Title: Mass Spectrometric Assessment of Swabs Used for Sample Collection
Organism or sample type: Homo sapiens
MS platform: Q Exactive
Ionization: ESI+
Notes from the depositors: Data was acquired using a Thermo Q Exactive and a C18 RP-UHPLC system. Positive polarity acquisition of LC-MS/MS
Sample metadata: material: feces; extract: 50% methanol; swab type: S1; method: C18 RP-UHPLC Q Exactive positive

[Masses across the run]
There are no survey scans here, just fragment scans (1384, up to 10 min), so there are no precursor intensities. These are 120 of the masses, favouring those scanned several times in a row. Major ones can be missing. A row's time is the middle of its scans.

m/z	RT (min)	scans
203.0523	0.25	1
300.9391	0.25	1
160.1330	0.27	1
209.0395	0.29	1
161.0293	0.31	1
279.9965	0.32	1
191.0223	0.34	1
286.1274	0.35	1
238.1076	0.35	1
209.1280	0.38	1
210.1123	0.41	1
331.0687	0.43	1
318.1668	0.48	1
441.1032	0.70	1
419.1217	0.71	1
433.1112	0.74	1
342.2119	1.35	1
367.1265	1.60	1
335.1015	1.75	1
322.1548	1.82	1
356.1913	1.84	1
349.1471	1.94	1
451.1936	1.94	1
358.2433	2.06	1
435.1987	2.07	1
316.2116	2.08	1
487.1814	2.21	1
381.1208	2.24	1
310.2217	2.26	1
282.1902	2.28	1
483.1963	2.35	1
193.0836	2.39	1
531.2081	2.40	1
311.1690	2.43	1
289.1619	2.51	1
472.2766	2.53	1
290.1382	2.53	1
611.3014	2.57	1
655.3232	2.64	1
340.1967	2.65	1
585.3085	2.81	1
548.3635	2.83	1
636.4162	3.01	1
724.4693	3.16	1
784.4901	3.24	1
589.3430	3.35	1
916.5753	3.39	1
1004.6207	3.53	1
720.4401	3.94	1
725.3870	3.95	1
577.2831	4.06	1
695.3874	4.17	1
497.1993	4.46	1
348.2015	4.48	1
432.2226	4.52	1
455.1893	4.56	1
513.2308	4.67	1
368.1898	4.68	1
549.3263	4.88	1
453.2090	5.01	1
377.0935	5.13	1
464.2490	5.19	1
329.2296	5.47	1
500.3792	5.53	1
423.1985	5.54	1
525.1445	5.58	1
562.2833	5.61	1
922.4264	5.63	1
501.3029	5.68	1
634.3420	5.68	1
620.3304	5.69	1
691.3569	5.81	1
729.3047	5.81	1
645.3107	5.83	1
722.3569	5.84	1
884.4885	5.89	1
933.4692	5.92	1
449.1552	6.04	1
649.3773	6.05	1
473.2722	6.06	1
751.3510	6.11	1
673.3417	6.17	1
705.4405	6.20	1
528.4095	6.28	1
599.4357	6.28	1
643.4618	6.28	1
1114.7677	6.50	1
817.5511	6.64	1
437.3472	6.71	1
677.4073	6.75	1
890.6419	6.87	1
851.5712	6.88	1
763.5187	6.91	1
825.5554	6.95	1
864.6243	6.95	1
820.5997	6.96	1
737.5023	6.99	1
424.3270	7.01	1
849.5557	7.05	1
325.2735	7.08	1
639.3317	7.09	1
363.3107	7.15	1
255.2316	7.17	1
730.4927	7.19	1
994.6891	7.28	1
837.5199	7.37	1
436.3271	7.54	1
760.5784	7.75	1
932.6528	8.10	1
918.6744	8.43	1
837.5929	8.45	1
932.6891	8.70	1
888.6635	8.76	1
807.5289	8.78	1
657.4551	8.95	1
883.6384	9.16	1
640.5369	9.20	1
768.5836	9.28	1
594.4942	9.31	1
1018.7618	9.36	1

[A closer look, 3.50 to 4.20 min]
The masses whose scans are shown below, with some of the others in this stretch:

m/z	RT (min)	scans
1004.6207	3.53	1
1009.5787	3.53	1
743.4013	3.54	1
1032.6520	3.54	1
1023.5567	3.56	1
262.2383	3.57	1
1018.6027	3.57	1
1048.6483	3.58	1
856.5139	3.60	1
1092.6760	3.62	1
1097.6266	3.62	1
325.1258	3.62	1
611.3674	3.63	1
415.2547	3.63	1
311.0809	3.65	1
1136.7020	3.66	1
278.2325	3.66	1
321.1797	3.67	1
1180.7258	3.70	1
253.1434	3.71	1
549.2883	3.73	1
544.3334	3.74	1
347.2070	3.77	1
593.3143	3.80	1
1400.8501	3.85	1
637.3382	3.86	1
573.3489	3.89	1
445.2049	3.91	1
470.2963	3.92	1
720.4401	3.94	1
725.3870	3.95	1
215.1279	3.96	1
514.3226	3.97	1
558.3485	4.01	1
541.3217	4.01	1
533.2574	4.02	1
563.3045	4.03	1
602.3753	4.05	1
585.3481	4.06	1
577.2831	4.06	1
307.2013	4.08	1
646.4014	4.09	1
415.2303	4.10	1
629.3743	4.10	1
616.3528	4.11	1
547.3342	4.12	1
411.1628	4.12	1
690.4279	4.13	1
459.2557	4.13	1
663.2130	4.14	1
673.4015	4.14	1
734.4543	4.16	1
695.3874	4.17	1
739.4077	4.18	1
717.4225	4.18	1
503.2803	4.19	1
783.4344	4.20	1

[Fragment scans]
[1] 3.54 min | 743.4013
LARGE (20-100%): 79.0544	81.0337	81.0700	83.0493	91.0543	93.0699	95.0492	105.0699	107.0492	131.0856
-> Fragments with one fitting formula: 131.0856 C10H11+, 107.0492 C7H7O+, 105.0699 C8H9+, 95.0492 C6H7O+, 93.0699 C7H9+, 91.0543 C7H7+, 83.0493 C5H7O+, 81.0700 C6H9+, 81.0337 C5H5O+, 79.0544 C6H7+. Formula candidates: C41H59O12+, score 0.22. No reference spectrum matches.

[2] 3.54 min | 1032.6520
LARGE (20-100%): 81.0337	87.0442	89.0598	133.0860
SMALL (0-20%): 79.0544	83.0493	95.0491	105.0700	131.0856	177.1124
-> Fragments with one fitting formula: 131.0856 C10H11+, 105.0700 C8H9+, 95.0491 C6H7O+, 89.0598 C4H9O2+, 87.0442 C4H7O2+, 83.0493 C5H7O+, 81.0337 C5H5O+, 79.0544 C6H7+. No formula scored well. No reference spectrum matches.

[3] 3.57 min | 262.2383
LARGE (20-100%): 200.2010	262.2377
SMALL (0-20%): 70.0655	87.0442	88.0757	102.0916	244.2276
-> Tentatively 2-[2-(2-hydroxyethoxy)ethyl-octylamino]ethanol, CCCCCCCCN(CCO)CCOCCO (C14H31NO3, [M+H]+). (p = 0.70). Likely class: Organonitrogen compounds.
Peak formulas, by exact mass: 70.0655 C4H8N+; 87.0442 C4H7O2+; 88.0757 C4H10NO+; 102.0916 C5H12NO+; 200.2010 C12H26NO+; 244.2276 C14H30NO2+; 262.2377 precursor
Ranked candidates for C14H31NO3 [M+H]+: 2-[2-(2-hydroxyethoxy)ethyl-octylamino]ethanol, CCCCCCCCN(CCO)CCOCCO: 0.70; other: 0.30

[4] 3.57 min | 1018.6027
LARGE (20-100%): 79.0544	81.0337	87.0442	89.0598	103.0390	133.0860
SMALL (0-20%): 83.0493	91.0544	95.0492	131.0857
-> Fragments with one fitting formula: 131.0857 C10H11+, 103.0390 C4H7O3+, 95.0492 C6H7O+, 91.0544 C7H7+, 89.0598 C4H9O2+, 87.0442 C4H7O2+, 83.0493 C5H7O+, 81.0337 C5H5O+, 79.0544 C6H7+. No formula scored well. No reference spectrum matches.

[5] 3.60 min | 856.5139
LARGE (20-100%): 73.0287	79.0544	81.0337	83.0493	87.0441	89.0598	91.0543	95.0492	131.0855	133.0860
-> Fragments with one fitting formula: 131.0855 C10H11+, 95.0492 C6H7O+, 91.0543 C7H7+, 89.0598 C4H9O2+, 87.0441 C4H7O2+, 83.0493 C5H7O+, 81.0337 C5H5O+, 79.0544 C6H7+, 73.0287 C3H5O2+. No formula scored well. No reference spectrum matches.

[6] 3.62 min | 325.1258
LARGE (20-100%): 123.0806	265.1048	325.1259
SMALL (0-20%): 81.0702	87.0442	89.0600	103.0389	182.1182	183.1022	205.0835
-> Likely formula C14H22O7 ([M+Na]+, ion C14H22NaO7+). (p = 0.96). Likely class: Carboxylic acids and derivatives.
Peak formulas, by exact mass: 81.0702 C6H9+; 87.0442 C4H7O2+; 89.0600 C4H9O2+; 103.0389 C4H7O3+; 123.0806 C8H11O+; 183.1022 C10H15O3+; 205.0835 C10H14NaO3+; 265.1048 C12H18NaO5+; 325.1259 precursor
Ranked candidates for C14H22O7 [M+Na]+: (5,6-diacetyloxy-3,4-dimethyloxan-2-yl)methyl acetate, CC(=O)OCC1OC(OC(C)=O)C(OC(C)=O)C(C)C1C: 0.19; CC(=O)OCC(OC(C)=O)C1CCC(C(C)OC(C)=O)O1: 0.07; (3,6-diacetyloxy-4,5-dimethyloxan-2-yl)methyl acetate, CC(=O)OCC1OC(OC(C)=O)C(C)C(C)C1OC(C)=O: 0.06; (3,4-diacetyloxy-5,6-dimethyloxan-2-yl)methyl acetate, CC(=O)OCC1OC(C)C(C)C(OC(C)=O)C1OC(C)=O: 0.05; (3,5-diacetyloxy-4,6-dimethyloxan-2-yl)methyl acetate, CC(=O)OCC1OC(C)C(OC(C)=O)C(C)C1OC(C)=O: 0.05; other: 0.58

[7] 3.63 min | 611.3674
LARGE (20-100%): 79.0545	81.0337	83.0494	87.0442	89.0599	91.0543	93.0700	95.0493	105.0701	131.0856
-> Fragments with one fitting formula: 131.0856 C10H11+, 105.0701 C8H9+, 95.0493 C6H7O+, 93.0700 C7H9+, 91.0543 C7H7+, 89.0599 C4H9O2+, 87.0442 C4H7O2+, 83.0494 C5H7O+, 81.0337 C5H5O+, 79.0545 C6H7+. Formula candidates: C35H51N2O7+, score 0.10. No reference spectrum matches.

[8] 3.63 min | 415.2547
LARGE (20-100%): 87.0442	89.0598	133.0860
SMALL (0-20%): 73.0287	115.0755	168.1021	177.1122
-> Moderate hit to Nonaethylene glycol, OCCOCCOCCOCCOCCOCCOCCOCCOCCO; C18H38O10 as [M+H]+. The formula is firmer than the structure. Belongs to Organooxygen compounds.
Peak formulas, by exact mass: 87.0442 C4H7O2+; 89.0598 C4H9O2+

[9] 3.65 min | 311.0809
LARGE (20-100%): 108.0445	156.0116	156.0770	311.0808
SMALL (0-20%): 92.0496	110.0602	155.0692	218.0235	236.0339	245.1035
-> Neutral formula C12H14N4O4S ([M+H]+); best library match Sulfadimethoxine, SMILES COc1cc(NS(=O)(=O)c2ccc(N)cc2)nc(OC)n1. Ambiguous: Sulfadoxine (COc1ncnc(NS(=O)(=O)c2ccc(N)cc2)c1OC) fits too. (Benzene and substituted derivatives).
Peak formulas, by exact mass: 92.0496 C6H6N+; 108.0445 C6H6NO+; 110.0602 C6H8NO+; 156.0116 C6H6NO2S+; 156.0770 C6H10N3O2+; 218.0235 C6H8N3O4S+; 245.1035 C12H13N4O2+; 311.0808 precursor

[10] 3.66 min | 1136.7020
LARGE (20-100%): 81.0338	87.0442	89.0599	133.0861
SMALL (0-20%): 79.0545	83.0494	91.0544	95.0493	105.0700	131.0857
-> Ion formula probably C50H106NO26+. (p = 0.56).
Peak formulas, by exact mass: 79.0545 C6H7+; 81.0338 C5H5O+; 83.0494 C5H7O+; 87.0442 C4H7O2+; 89.0599 C4H9O2+; 91.0544 C7H7+; 95.0493 C6H7O+; 105.0700 C8H9+; 131.0857 C10H11+
Ranked candidates for C50H102O26 [M+NH4]+: OCCOCCOCCOCCOCCOCCOCCOCCOCCOCCOCCOCCOCCOCCOCCOCCOCCOCCOCCOCCOCCOCCOCCOCCOCCO: 0.24; other: 0.76

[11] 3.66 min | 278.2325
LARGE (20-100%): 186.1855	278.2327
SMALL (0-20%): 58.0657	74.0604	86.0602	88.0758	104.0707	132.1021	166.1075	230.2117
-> Composition C14H32NO4+; not identified further. (p = 0.97). Likely class: Organonitrogen compounds.
Peak formulas, by exact mass: 58.0657 C3H8N+; 74.0604 C3H8NO+; 86.0602 C4H8NO+; 88.0758 C4H10NO+; 104.0707 C4H10NO2+; 132.1021 C6H14NO2+; 166.1075 C6H16NO4+; 186.1855 C11H24NO+; 230.2117 C13H28NO2+; 278.2327 precursor

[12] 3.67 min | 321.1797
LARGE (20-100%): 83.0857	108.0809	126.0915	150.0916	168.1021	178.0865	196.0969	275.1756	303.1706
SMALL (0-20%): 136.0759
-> Likely formula C17H24N2O4 ([M+H]+, ion C17H25N2O4+). (p = 0.92).
Peak formulas, by exact mass: 83.0857 C6H11+; 108.0809 C7H10N+; 126.0915 C7H12NO+; 136.0759 C8H10NO+; 150.0916 C9H12NO+; 168.1021 C9H14NO2+; 178.0865 C10H12NO2+; 196.0969 C10H14NO3+; 275.1756 C16H23N2O2+; 303.1706 C17H23N2O3+

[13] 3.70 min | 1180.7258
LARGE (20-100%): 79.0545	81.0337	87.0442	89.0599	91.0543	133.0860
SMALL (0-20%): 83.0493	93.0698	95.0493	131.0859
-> Tentatively OCCOCCOCCOCCOCCOCCOCCOCCOCCOCCOCCOCCOCCOCCOCCOCCOCCOCCOCCOCCOCCOCCOCCOCCOCCOCCO (C52H106O27, [M+NH4]+). This scan alone may not settle the call. (p = 0.51).
Peak formulas, by exact mass: 79.0545 C6H7+; 81.0337 C5H5O+; 83.0493 C5H7O+; 87.0442 C4H7O2+; 89.0599 C4H9O2+; 91.0543 C7H7+; 93.0698 C7H9+; 95.0493 C6H7O+; 131.0859 C10H11+
Ranked candidates for C52H106O27 [M+NH4]+: OCCOCCOCCOCCOCCOCCOCCOCCOCCOCCOCCOCCOCCOCCOCCOCCOCCOCCOCCOCCOCCOCCOCCOCCOCCOCCO: 0.51; other: 0.49

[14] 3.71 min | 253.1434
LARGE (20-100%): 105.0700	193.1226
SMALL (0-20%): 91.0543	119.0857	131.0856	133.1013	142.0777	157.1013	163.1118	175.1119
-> Likely formula C14H20O4 ([M+H]+, ion C14H21O4+). (p = 0.92).
Peak formulas, by exact mass: 91.0543 C7H7+; 105.0700 C8H9+; 119.0857 C9H11+; 131.0856 C10H11+; 157.1013 C12H13+; 163.1118 C11H15O+; 175.1119 C12H15O+; 193.1226 C12H17O2+
Ranked candidates for C14H20O4 [M+H]+: CC(=O)OCCC12CCCCC13C=COC(C2)O3: 0.42; CC(=O)OC1C=C2CCC3(CC2CC1)OCCO3: 0.05; other: 0.53

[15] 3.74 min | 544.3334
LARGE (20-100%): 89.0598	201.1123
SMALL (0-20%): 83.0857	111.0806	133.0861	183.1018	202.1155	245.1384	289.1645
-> Tentatively O=C(CCCCCCC(=O)OCCOCCOCCOCCO)OCCOCCOCCOCCO (C24H46O12, [M+NH4]+). (p = 0.61). Likely class: Fatty Acyls.
Peak formulas, by exact mass: 83.0857 C6H11+; 89.0598 C4H9O2+; 111.0806 C7H11O+; 183.1018 C10H15O3+; 201.1123 C10H17O4+; 245.1384 C12H21O5+; 289.1645 C14H25O6+
Ranked candidates for C24H46O12 [M+NH4]+: O=C(CCCCCCC(=O)OCCOCCOCCOCCO)OCCOCCOCCOCCO: 0.61; other: 0.39

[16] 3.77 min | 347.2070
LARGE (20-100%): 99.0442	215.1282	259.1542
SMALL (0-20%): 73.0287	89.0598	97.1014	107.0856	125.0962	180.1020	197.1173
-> Likely formula C17H30O7 ([M+H]+, ion C17H31O7+). (p = 0.84).
Peak formulas, by exact mass: 73.0287 C3H5O2+; 89.0598 C4H9O2+; 97.1014 C7H13+; 99.0442 C5H7O2+; 107.0856 C8H11+; 125.0962 C8H13O+; 197.1173 C11H17O3+; 215.1282 C11H19O4+; 259.1542 C13H23O5+
Ranked candidates: 1,4,7,10,13-pentaoxacyclodocosane-14,22-dione, O=C1CCCCCCCC(=O)OCCOCCOCCOCCO1 as [M+H]+: 0.48; bis[2-(2-hydroxyethoxy)ethyl] nonanedioate, O=C(CCCCCCCC(=O)OCCOCCO)OCCOCCO as [M+H-H2O]+: 0.10; other: 0.42

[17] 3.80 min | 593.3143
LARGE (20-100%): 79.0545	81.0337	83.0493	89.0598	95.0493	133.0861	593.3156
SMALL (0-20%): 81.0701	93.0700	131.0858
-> Likely formula C26H50O13 ([M+Na]+, ion C26H50NaO13+). This ion alone may not settle the call. (p = 0.86).
Peak formulas, by exact mass: 79.0545 C6H7+; 81.0337 C5H5O+; 81.0701 C6H9+; 83.0493 C5H7O+; 89.0598 C4H9O2+; 93.0700 C7H9+; 95.0493 C6H7O+; 131.0858 C10H11+; 593.3156 precursor

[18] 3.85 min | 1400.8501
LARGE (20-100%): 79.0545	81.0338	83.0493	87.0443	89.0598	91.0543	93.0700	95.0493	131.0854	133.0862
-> Fragments with one fitting formula: 131.0854 C10H11+, 95.0493 C6H7O+, 93.0700 C7H9+, 91.0543 C7H7+, 89.0598 C4H9O2+, 87.0443 C4H7O2+, 83.0493 C5H7O+, 81.0338 C5H5O+, 79.0545 C6H7+. No formula scored well. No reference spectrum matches.

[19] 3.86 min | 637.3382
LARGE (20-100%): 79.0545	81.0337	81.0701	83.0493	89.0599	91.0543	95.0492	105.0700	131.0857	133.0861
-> Likely formula C28H54O14 ([M+Na]+, ion C28H54NaO14+). This ion alone may not settle the call. (p = 0.76).
Peak formulas, by exact mass: 79.0545 C6H7+; 81.0337 C5H5O+; 81.0701 C6H9+; 83.0493 C5H7O+; 89.0599 C4H9O2+; 91.0543 C7H7+; 95.0492 C6H7O+; 105.0700 C8H9+; 131.0857 C10H11+

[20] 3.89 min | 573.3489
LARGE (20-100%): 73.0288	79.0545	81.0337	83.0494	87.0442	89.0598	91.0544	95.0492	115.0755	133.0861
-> Ion formula probably C26H53O13+. This scan alone may not settle the call. (p = 0.77).
Peak formulas, by exact mass: 73.0288 C3H5O2+; 79.0545 C6H7+; 81.0337 C5H5O+; 83.0494 C5H7O+; 87.0442 C4H7O2+; 89.0598 C4H9O2+; 91.0544 C7H7+; 95.0492 C6H7O+; 115.0755 C6H11O2+
Ranked candidates for C26H54O14 [M+H-H2O]+: HO-PEG13-OH, OCCOCCOCCOCCOCCOCCOCCOCCOCCOCCOCCOCCOCCO: 0.27; other: 0.73

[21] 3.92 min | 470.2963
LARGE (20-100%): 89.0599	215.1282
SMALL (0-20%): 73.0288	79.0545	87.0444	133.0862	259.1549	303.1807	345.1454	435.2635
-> Likely formula C21H40O10 ([M+NH4]+, ion C21H44NO10+). (p = 0.91).
Peak formulas, by exact mass: 73.0288 C3H5O2+; 79.0545 C6H7+; 87.0444 C4H7O2+; 89.0599 C4H9O2+; 215.1282 C11H19O4+
Ranked candidates for C21H40O10 [M+NH4]+: O=C(O)CCCCCCCC(=O)OCCOCCOCCOCCOCCOCCO (in silico): 0.19; other: 0.81

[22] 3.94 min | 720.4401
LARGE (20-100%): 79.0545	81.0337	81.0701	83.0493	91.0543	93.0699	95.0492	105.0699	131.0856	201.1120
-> Fragments with one fitting formula: 131.0856 C10H11+, 105.0699 C8H9+, 95.0492 C6H7O+, 93.0699 C7H9+, 91.0543 C7H7+, 83.0493 C5H7O+, 81.0701 C6H9+, 81.0337 C5H5O+, 79.0545 C6H7+. Formula candidates: C36H63N3NaO10+, score 0.25. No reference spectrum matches.

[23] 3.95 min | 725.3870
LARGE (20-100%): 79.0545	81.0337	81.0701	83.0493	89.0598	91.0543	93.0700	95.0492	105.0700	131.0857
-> Fragments with one fitting formula: 131.0857 C10H11+, 105.0700 C8H9+, 95.0492 C6H7O+, 93.0700 C7H9+, 91.0543 C7H7+, 89.0598 C4H9O2+, 83.0493 C5H7O+, 81.0701 C6H9+, 81.0337 C5H5O+, 79.0545 C6H7+. Formula candidates: C34H62O14P+, score 0.25; C41H57O11+, score 0.21; C39H58NaO11+, score 0.12. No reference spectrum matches.

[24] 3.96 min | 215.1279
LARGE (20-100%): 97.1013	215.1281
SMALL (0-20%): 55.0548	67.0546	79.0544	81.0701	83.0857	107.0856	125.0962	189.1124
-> Composition C11H19O4+; not identified further. (p = 1.00).
Peak formulas, by exact mass: 55.0548 C4H7+; 67.0546 C5H7+; 79.0544 C6H7+; 81.0701 C6H9+; 83.0857 C6H11+; 97.1013 C7H13+; 107.0856 C8H11+; 125.0962 C8H13O+; 189.1124 C9H17O4+; 215.1281 precursor

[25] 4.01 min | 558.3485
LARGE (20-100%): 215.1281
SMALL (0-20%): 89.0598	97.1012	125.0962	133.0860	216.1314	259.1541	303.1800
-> Likely formula C25H48O12 ([M+NH4]+, ion C25H52NO12+). (p = 0.99).
Peak formulas, by exact mass: 89.0598 C4H9O2+; 97.1012 C7H13+; 125.0962 C8H13O+; 215.1281 C11H19O4+; 259.1541 C13H23O5+; 303.1800 C15H27O6+
Ranked candidates for C25H48O12 [M+NH4]+: O=C(O)CCCCCCCC(=O)OCCOCCOCCOCCOCCOCCOCCOCCO (in silico): 0.13; O=C(CCCCCCCC(=O)OCCOCCOCCOCCO)OCCOCCOCCOCCO (in silico): 0.09; other: 0.78

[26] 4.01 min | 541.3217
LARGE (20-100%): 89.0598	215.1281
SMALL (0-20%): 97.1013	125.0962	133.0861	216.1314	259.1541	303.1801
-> Appears at about the same time as scan 25, and the two masses fit one molecule, C25H48O12, as [M+NH4]+ there and [M+H]+ here. The ion is then C25H49O12+.
Peak formulas, by exact mass: 89.0598 C4H9O2+; 97.1013 C7H13+; 125.0962 C8H13O+; 215.1281 C11H19O4+; 259.1541 C13H23O5+; 303.1801 C15H27O6+
Ranked candidates for C25H48O12 [M+H]+: O=C(CCCCCCCC(=O)OCCOCCOCCOCCO)OCCOCCOCCOCCO (in silico): 0.09; O=C(O)CCCCCCCC(=O)OCCOCCOCCOCCOCCOCCOCCOCCO (in silico): 0.07; other: 0.84

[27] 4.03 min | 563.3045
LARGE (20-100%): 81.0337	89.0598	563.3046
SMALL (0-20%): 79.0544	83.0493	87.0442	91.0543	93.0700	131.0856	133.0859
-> Comes out with scan 25, and together they fit one molecule, C25H48O12, as [M+NH4]+ there and [M+Na]+ here. The ion is then C25H48NaO12+.
Peak formulas, by exact mass: 79.0544 C6H7+; 81.0337 C5H5O+; 83.0493 C5H7O+; 87.0442 C4H7O2+; 89.0598 C4H9O2+; 91.0543 C7H7+; 93.0700 C7H9+; 131.0856 C10H11+; 563.3046 precursor

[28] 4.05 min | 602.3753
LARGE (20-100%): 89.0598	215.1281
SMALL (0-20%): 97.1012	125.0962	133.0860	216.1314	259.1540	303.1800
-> Likely formula C27H52O13 ([M+NH4]+, ion C27H56NO13+). (p = 0.98).
Peak formulas, by exact mass: 89.0598 C4H9O2+; 97.1012 C7H13+; 125.0962 C8H13O+; 215.1281 C11H19O4+; 259.1540 C13H23O5+; 303.1800 C15H27O6+
Ranked candidates for C27H52O13 [M+NH4]+: O=C(O)CCCCCCCC(=O)OCCOCCOCCOCCOCCOCCOCCOCCOCCO (in silico): 0.15; O=C(CCCCCCCC(=O)OCCOCCOCCOCCOCCO)OCCOCCOCCOCCO (in silico): 0.07; other: 0.78

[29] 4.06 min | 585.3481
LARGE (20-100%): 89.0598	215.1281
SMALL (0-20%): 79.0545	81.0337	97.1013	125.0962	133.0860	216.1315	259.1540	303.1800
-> Appears at about the same time as scan 28, and together they fit one molecule, C27H52O13, as [M+NH4]+ there and [M+H]+ here. The ion is then C27H53O13+.
Peak formulas, by exact mass: 79.0545 C6H7+; 81.0337 C5H5O+; 89.0598 C4H9O2+; 97.1013 C7H13+; 125.0962 C8H13O+; 215.1281 C11H19O4+; 259.1540 C13H23O5+; 303.1800 C15H27O6+

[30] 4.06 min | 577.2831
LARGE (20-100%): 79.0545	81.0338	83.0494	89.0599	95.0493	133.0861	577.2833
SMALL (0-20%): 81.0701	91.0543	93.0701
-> Likely formula C25H46O13 ([M+Na]+, ion C25H46NaO13+). This ion alone may not settle the call. (p = 0.83).
Peak formulas, by exact mass: 79.0545 C6H7+; 81.0338 C5H5O+; 81.0701 C6H9+; 83.0494 C5H7O+; 89.0599 C4H9O2+; 91.0543 C7H7+; 93.0701 C7H9+; 95.0493 C6H7O+; 577.2833 precursor

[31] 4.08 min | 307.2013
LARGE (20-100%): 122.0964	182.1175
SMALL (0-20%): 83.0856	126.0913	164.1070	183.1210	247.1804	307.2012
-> Ion formula probably C17H27N2O3+. (p = 0.51).
Peak formulas, by exact mass: 83.0856 C6H11+; 122.0964 C8H12N+; 126.0913 C7H12NO+; 164.1070 C10H14NO+; 182.1175 C10H16NO2+; 247.1804 C15H23N2O+; 307.2012 precursor

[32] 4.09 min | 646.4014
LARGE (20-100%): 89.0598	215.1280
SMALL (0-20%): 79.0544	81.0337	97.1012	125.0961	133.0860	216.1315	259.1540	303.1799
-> Likely formula C29H56O14 ([M+NH4]+, ion C29H60NO14+). (p = 0.97).
Peak formulas, by exact mass: 79.0544 C6H7+; 81.0337 C5H5O+; 89.0598 C4H9O2+; 97.1012 C7H13+; 125.0961 C8H13O+; 215.1280 C11H19O4+; 259.1540 C13H23O5+; 303.1799 C15H27O6+
Ranked candidates for C29H56O14 [M+NH4]+: O=C(O)CCCCCCCC(=O)OCCOCCOCCOCCOCCOCCOCCOCCOCCOCCO (in silico): 0.16; other: 0.84

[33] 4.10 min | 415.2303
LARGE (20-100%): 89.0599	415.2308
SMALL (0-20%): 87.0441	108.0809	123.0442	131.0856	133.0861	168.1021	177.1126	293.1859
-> Ion formula probably C21H35O8+. This scan alone may not settle the call. (p = 0.67).
Peak formulas, by exact mass: 87.0441 C4H7O2+; 89.0599 C4H9O2+; 123.0442 C7H7O2+; 131.0856 C10H11+; 415.2308 precursor

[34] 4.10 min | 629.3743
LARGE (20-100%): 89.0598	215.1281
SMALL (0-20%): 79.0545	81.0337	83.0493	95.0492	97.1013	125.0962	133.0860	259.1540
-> Comes out with scan 32, and the two masses fit one molecule, C29H56O14, as [M+NH4]+ there and [M+H]+ here. That would make the ion C29H57O14+.
Peak formulas, by exact mass: 79.0545 C6H7+; 81.0337 C5H5O+; 83.0493 C5H7O+; 89.0598 C4H9O2+; 95.0492 C6H7O+; 97.1013 C7H13+; 125.0962 C8H13O+; 215.1281 C11H19O4+; 259.1540 C13H23O5+

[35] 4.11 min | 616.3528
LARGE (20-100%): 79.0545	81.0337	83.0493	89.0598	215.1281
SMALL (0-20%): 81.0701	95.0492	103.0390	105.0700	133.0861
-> Formula candidates: C27H54NO14+, score 0.60. The first would be C27H50O14 as [M+NH4]+. If C27H54NO14+: assigned ions: 215.1281 C11H19O4+, 105.0700 C8H9+, 103.0390 C4H7O3+, 95.0492 C6H7O+, 89.0598 C4H9O2+, 83.0493 C5H7O+, 81.0701 C6H9+, 81.0337 C5H5O+, 79.0545 C6H7+. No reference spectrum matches.

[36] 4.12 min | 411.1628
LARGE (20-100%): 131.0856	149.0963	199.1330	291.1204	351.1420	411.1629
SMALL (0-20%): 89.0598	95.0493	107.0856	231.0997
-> Likely formula C18H28O9 ([M+Na]+, ion C18H28NaO9+). (p = 0.97).
Peak formulas, by exact mass: 89.0598 C4H9O2+; 95.0493 C6H7O+; 107.0856 C8H11+; 131.0856 C10H11+; 149.0963 C10H13O+; 199.1330 C11H19O3+; 231.0997 C12H16NaO3+; 291.1204 C14H20NaO5+; 351.1420 C16H24NaO7+; 411.1629 precursor
Ranked candidates for C18H28O9 [M+Na]+: CC(=O)OCC(OC(C)=O)C1(C)CCC(C(C)(COC(C)=O)OC(C)=O)O1: 0.09; CC(=O)OCC(C)C(OC(C)=O)C1OC(OC(C)=O)CC(OC(C)=O)C1C: 0.03; other: 0.88

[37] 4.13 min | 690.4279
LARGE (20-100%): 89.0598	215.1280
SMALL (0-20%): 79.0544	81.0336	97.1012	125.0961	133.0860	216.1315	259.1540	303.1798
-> Likely formula C31H60O15 ([M+NH4]+, ion C31H64NO15+). (p = 0.94).
Peak formulas, by exact mass: 79.0544 C6H7+; 81.0336 C5H5O+; 89.0598 C4H9O2+; 97.1012 C7H13+; 125.0961 C8H13O+; 215.1280 C11H19O4+; 259.1540 C13H23O5+; 303.1798 C15H27O6+
Ranked candidates for C31H60O15 [M+NH4]+: O=C(O)CCCCCCCC(=O)OCCOCCOCCOCCOCCOCCOCCOCCOCCOCCOCCO (in silico): 0.20; other: 0.80

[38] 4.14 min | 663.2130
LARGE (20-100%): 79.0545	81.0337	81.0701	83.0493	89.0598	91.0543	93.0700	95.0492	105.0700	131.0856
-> Best formula C28H38O18 as [M+H]+; not identified further.
Peak formulas, by exact mass: 79.0545 C6H7+; 81.0337 C5H5O+; 81.0701 C6H9+; 83.0493 C5H7O+; 89.0598 C4H9O2+; 91.0543 C7H7+; 93.0700 C7H9+; 95.0492 C6H7O+; 105.0700 C8H9+; 131.0856 C10H11+

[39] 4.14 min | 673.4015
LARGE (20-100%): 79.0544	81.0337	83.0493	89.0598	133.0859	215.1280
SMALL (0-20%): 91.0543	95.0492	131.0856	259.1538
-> Appears at about the same time as scan 37, and together they fit one molecule, C31H60O15, as [M+NH4]+ there and [M+H]+ here. That would make the ion C31H61O15+.
Peak formulas, by exact mass: 79.0544 C6H7+; 81.0337 C5H5O+; 83.0493 C5H7O+; 89.0598 C4H9O2+; 91.0543 C7H7+; 95.0492 C6H7O+; 131.0856 C10H11+; 215.1280 C11H19O4+; 259.1538 C13H23O5+
Ranked candidates for C31H60O15 [M+H]+: O=C(O)CCCCCCCC(=O)OCCOCCOCCOCCOCCOCCOCCOCCOCCOCCOCCO (in silico): 0.21; other: 0.79

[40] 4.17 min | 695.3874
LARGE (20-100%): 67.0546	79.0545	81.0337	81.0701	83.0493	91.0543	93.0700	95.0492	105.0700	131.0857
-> Fragments with one fitting formula: 131.0857 C10H11+, 105.0700 C8H9+, 95.0492 C6H7O+, 93.0700 C7H9+, 91.0543 C7H7+, 83.0493 C5H7O+, 81.0701 C6H9+, 81.0337 C5H5O+, 79.0545 C6H7+, 67.0546 C5H7+. Formula candidates: C51H51O2+, score 0.18. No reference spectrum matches.

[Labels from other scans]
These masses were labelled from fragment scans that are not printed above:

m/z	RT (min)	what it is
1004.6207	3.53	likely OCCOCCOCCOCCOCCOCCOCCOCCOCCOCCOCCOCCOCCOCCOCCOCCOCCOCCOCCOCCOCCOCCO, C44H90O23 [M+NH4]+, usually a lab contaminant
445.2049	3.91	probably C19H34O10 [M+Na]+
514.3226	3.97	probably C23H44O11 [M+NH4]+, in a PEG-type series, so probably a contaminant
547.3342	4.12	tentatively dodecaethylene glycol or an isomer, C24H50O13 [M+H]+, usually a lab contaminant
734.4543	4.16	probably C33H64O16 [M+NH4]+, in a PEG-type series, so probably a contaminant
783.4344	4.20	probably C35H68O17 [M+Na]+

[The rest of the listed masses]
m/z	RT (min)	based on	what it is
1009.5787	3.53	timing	probably [M+Na]+ of the molecule that gives 1004.6207 (C44H90O23), usually a lab contaminant
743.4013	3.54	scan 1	unknown
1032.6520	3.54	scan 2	unknown
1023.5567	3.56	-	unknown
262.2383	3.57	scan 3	tentatively 2-[2-(2-hydroxyethoxy)ethyl-octylamino]ethanol, C14H31NO3 [M+H]+, usually a lab contaminant
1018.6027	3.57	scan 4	unknown
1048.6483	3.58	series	probably a PEG-type polymer or detergent, in a series with steps of C2H4O
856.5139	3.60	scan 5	unknown
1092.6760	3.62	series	probably a PEG-type polymer or detergent, in a series with steps of C2H4O
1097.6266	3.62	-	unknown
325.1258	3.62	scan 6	probably C14H22O7 [M+Na]+
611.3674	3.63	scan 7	unknown
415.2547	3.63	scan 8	tentatively Nonaethylene glycol or an isomer, C18H38O10 [M+H]+, usually a lab contaminant
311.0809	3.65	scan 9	putatively Sulfadimethoxine or an isomer, C12H14N4O4S [M+H]+, often an added standard
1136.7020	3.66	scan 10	tentatively C50H106NO26+, in a PEG-type series, so probably a contaminant
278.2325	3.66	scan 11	C14H32NO4+
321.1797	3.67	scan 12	probably C17H24N2O4 [M+H]+
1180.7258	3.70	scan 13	tentatively OCCOCCOCCOCCOCCOCCOCCOCCOCCOCCOCCOCCOCCOCCOCCOCCOCCOCCOCCOCCOCCOCCOCCOCCOCCOCCO, C52H106O27 [M+NH4]+, usually a lab contaminant
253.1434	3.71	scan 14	probably C14H20O4 [M+H]+
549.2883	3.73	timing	probably [M+Na]+ of the molecule that gives 544.3334 (tentatively O=C(CCCCCCC(=O)OCCOCCOCCOCCO)OCCOCCOCCOCCO), usually a lab contaminant
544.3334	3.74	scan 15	tentatively O=C(CCCCCCC(=O)OCCOCCOCCOCCO)OCCOCCOCCOCCO, C24H46O12 [M+NH4]+, usually a lab contaminant
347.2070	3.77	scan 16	probably C17H30O7 [M+H]+
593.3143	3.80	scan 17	probably C26H50O13 [M+Na]+
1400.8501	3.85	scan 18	unknown
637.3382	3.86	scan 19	probably C28H54O14 [M+Na]+
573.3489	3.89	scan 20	tentatively C26H53O13+
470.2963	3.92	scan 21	probably C21H40O10 [M+NH4]+, in a PEG-type series, so probably a contaminant
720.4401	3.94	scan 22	unknown
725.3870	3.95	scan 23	unknown
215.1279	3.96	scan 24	C11H19O4+
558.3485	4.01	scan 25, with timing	probably [M+NH4]+ of the molecule that gives 541.3217 (C25H48O12)
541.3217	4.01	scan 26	probably C25H48O12 [M+H]+
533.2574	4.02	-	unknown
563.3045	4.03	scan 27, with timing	probably [M+Na]+ of the molecule that gives 541.3217 (C25H48O12)
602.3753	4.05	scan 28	probably C27H52O13 [M+NH4]+, in a PEG-type series, so probably a contaminant
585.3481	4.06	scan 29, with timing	probably [M+H]+ of the molecule that gives 602.3753 (C27H52O13), in a PEG-type series, so probably a contaminant
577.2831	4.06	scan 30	probably C25H46O13 [M+Na]+
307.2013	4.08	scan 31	tentatively C17H27N2O3+
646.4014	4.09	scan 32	probably C29H56O14 [M+NH4]+, in a PEG-type series, so probably a contaminant
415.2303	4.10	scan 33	tentatively C21H35O8+, in a PEG-type series, so probably a contaminant
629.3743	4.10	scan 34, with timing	probably [M+H]+ of the molecule that gives 646.4014 (C29H56O14), in a PEG-type series, so probably a contaminant
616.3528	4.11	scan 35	unknown
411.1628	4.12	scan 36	probably C18H28O9 [M+Na]+
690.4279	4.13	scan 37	probably C31H60O15 [M+NH4]+, in a PEG-type series, so probably a contaminant
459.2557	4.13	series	probably a PEG-type polymer or detergent, in a series with steps of C2H4O
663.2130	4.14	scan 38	probably C28H38O18 [M+H]+
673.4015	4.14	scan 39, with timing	probably [M+H]+ of the molecule that gives 690.4279 (C31H60O15), in a PEG-type series, so probably a contaminant
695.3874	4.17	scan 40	unknown
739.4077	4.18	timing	probably [M+Na]+ of the molecule that gives 734.4543 (C33H64O16), in a PEG-type series, so probably a contaminant
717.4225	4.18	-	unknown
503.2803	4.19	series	probably a PEG-type polymer or detergent, in a series with steps of C2H4O

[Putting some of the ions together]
- At 3.53 min, 2 masses probably come from one molecule, likely OCCOCCOCCOCCOCCOCCOCCOCCOCCOCCOCCOCCOCCOCCOCCOCCOCCOCCOCCOCCOCCOCCO (C44H90O23), usually a lab contaminant: 1004.6207 [M+NH4]+ and 1009.5787 [M+Na]+.
- At 3.74 min, 2 masses probably come from one molecule, tentatively O=C(CCCCCCC(=O)OCCOCCOCCOCCO)OCCOCCOCCOCCO (C24H46O12), usually a lab contaminant: 544.3334 [M+NH4]+ and 549.2883 [M+Na]+.
- At 4.01 min, 3 masses probably come from one molecule, C25H48O12: 541.3217 [M+H]+, 563.3045 [M+Na]+ and 558.3485 [M+NH4]+.
- At 4.05 min, 2 masses probably come from one molecule, C27H52O13, in a PEG-type series, so probably a contaminant: 602.3753 [M+NH4]+ and 585.3481 [M+H]+.
- At 4.09 min, 2 masses probably come from one molecule, C29H56O14, in a PEG-type series, so probably a contaminant: 646.4014 [M+NH4]+ and 629.3743 [M+H]+.
- At 4.13 min, 2 masses probably come from one molecule, C31H60O15, in a PEG-type series, so probably a contaminant: 690.4279 [M+NH4]+ and 673.4015 [M+H]+.
- At 4.16 min, 2 masses probably come from one molecule, C33H64O16, in a PEG-type series, so probably a contaminant: 734.4543 [M+NH4]+ and 739.4077 [M+Na]+.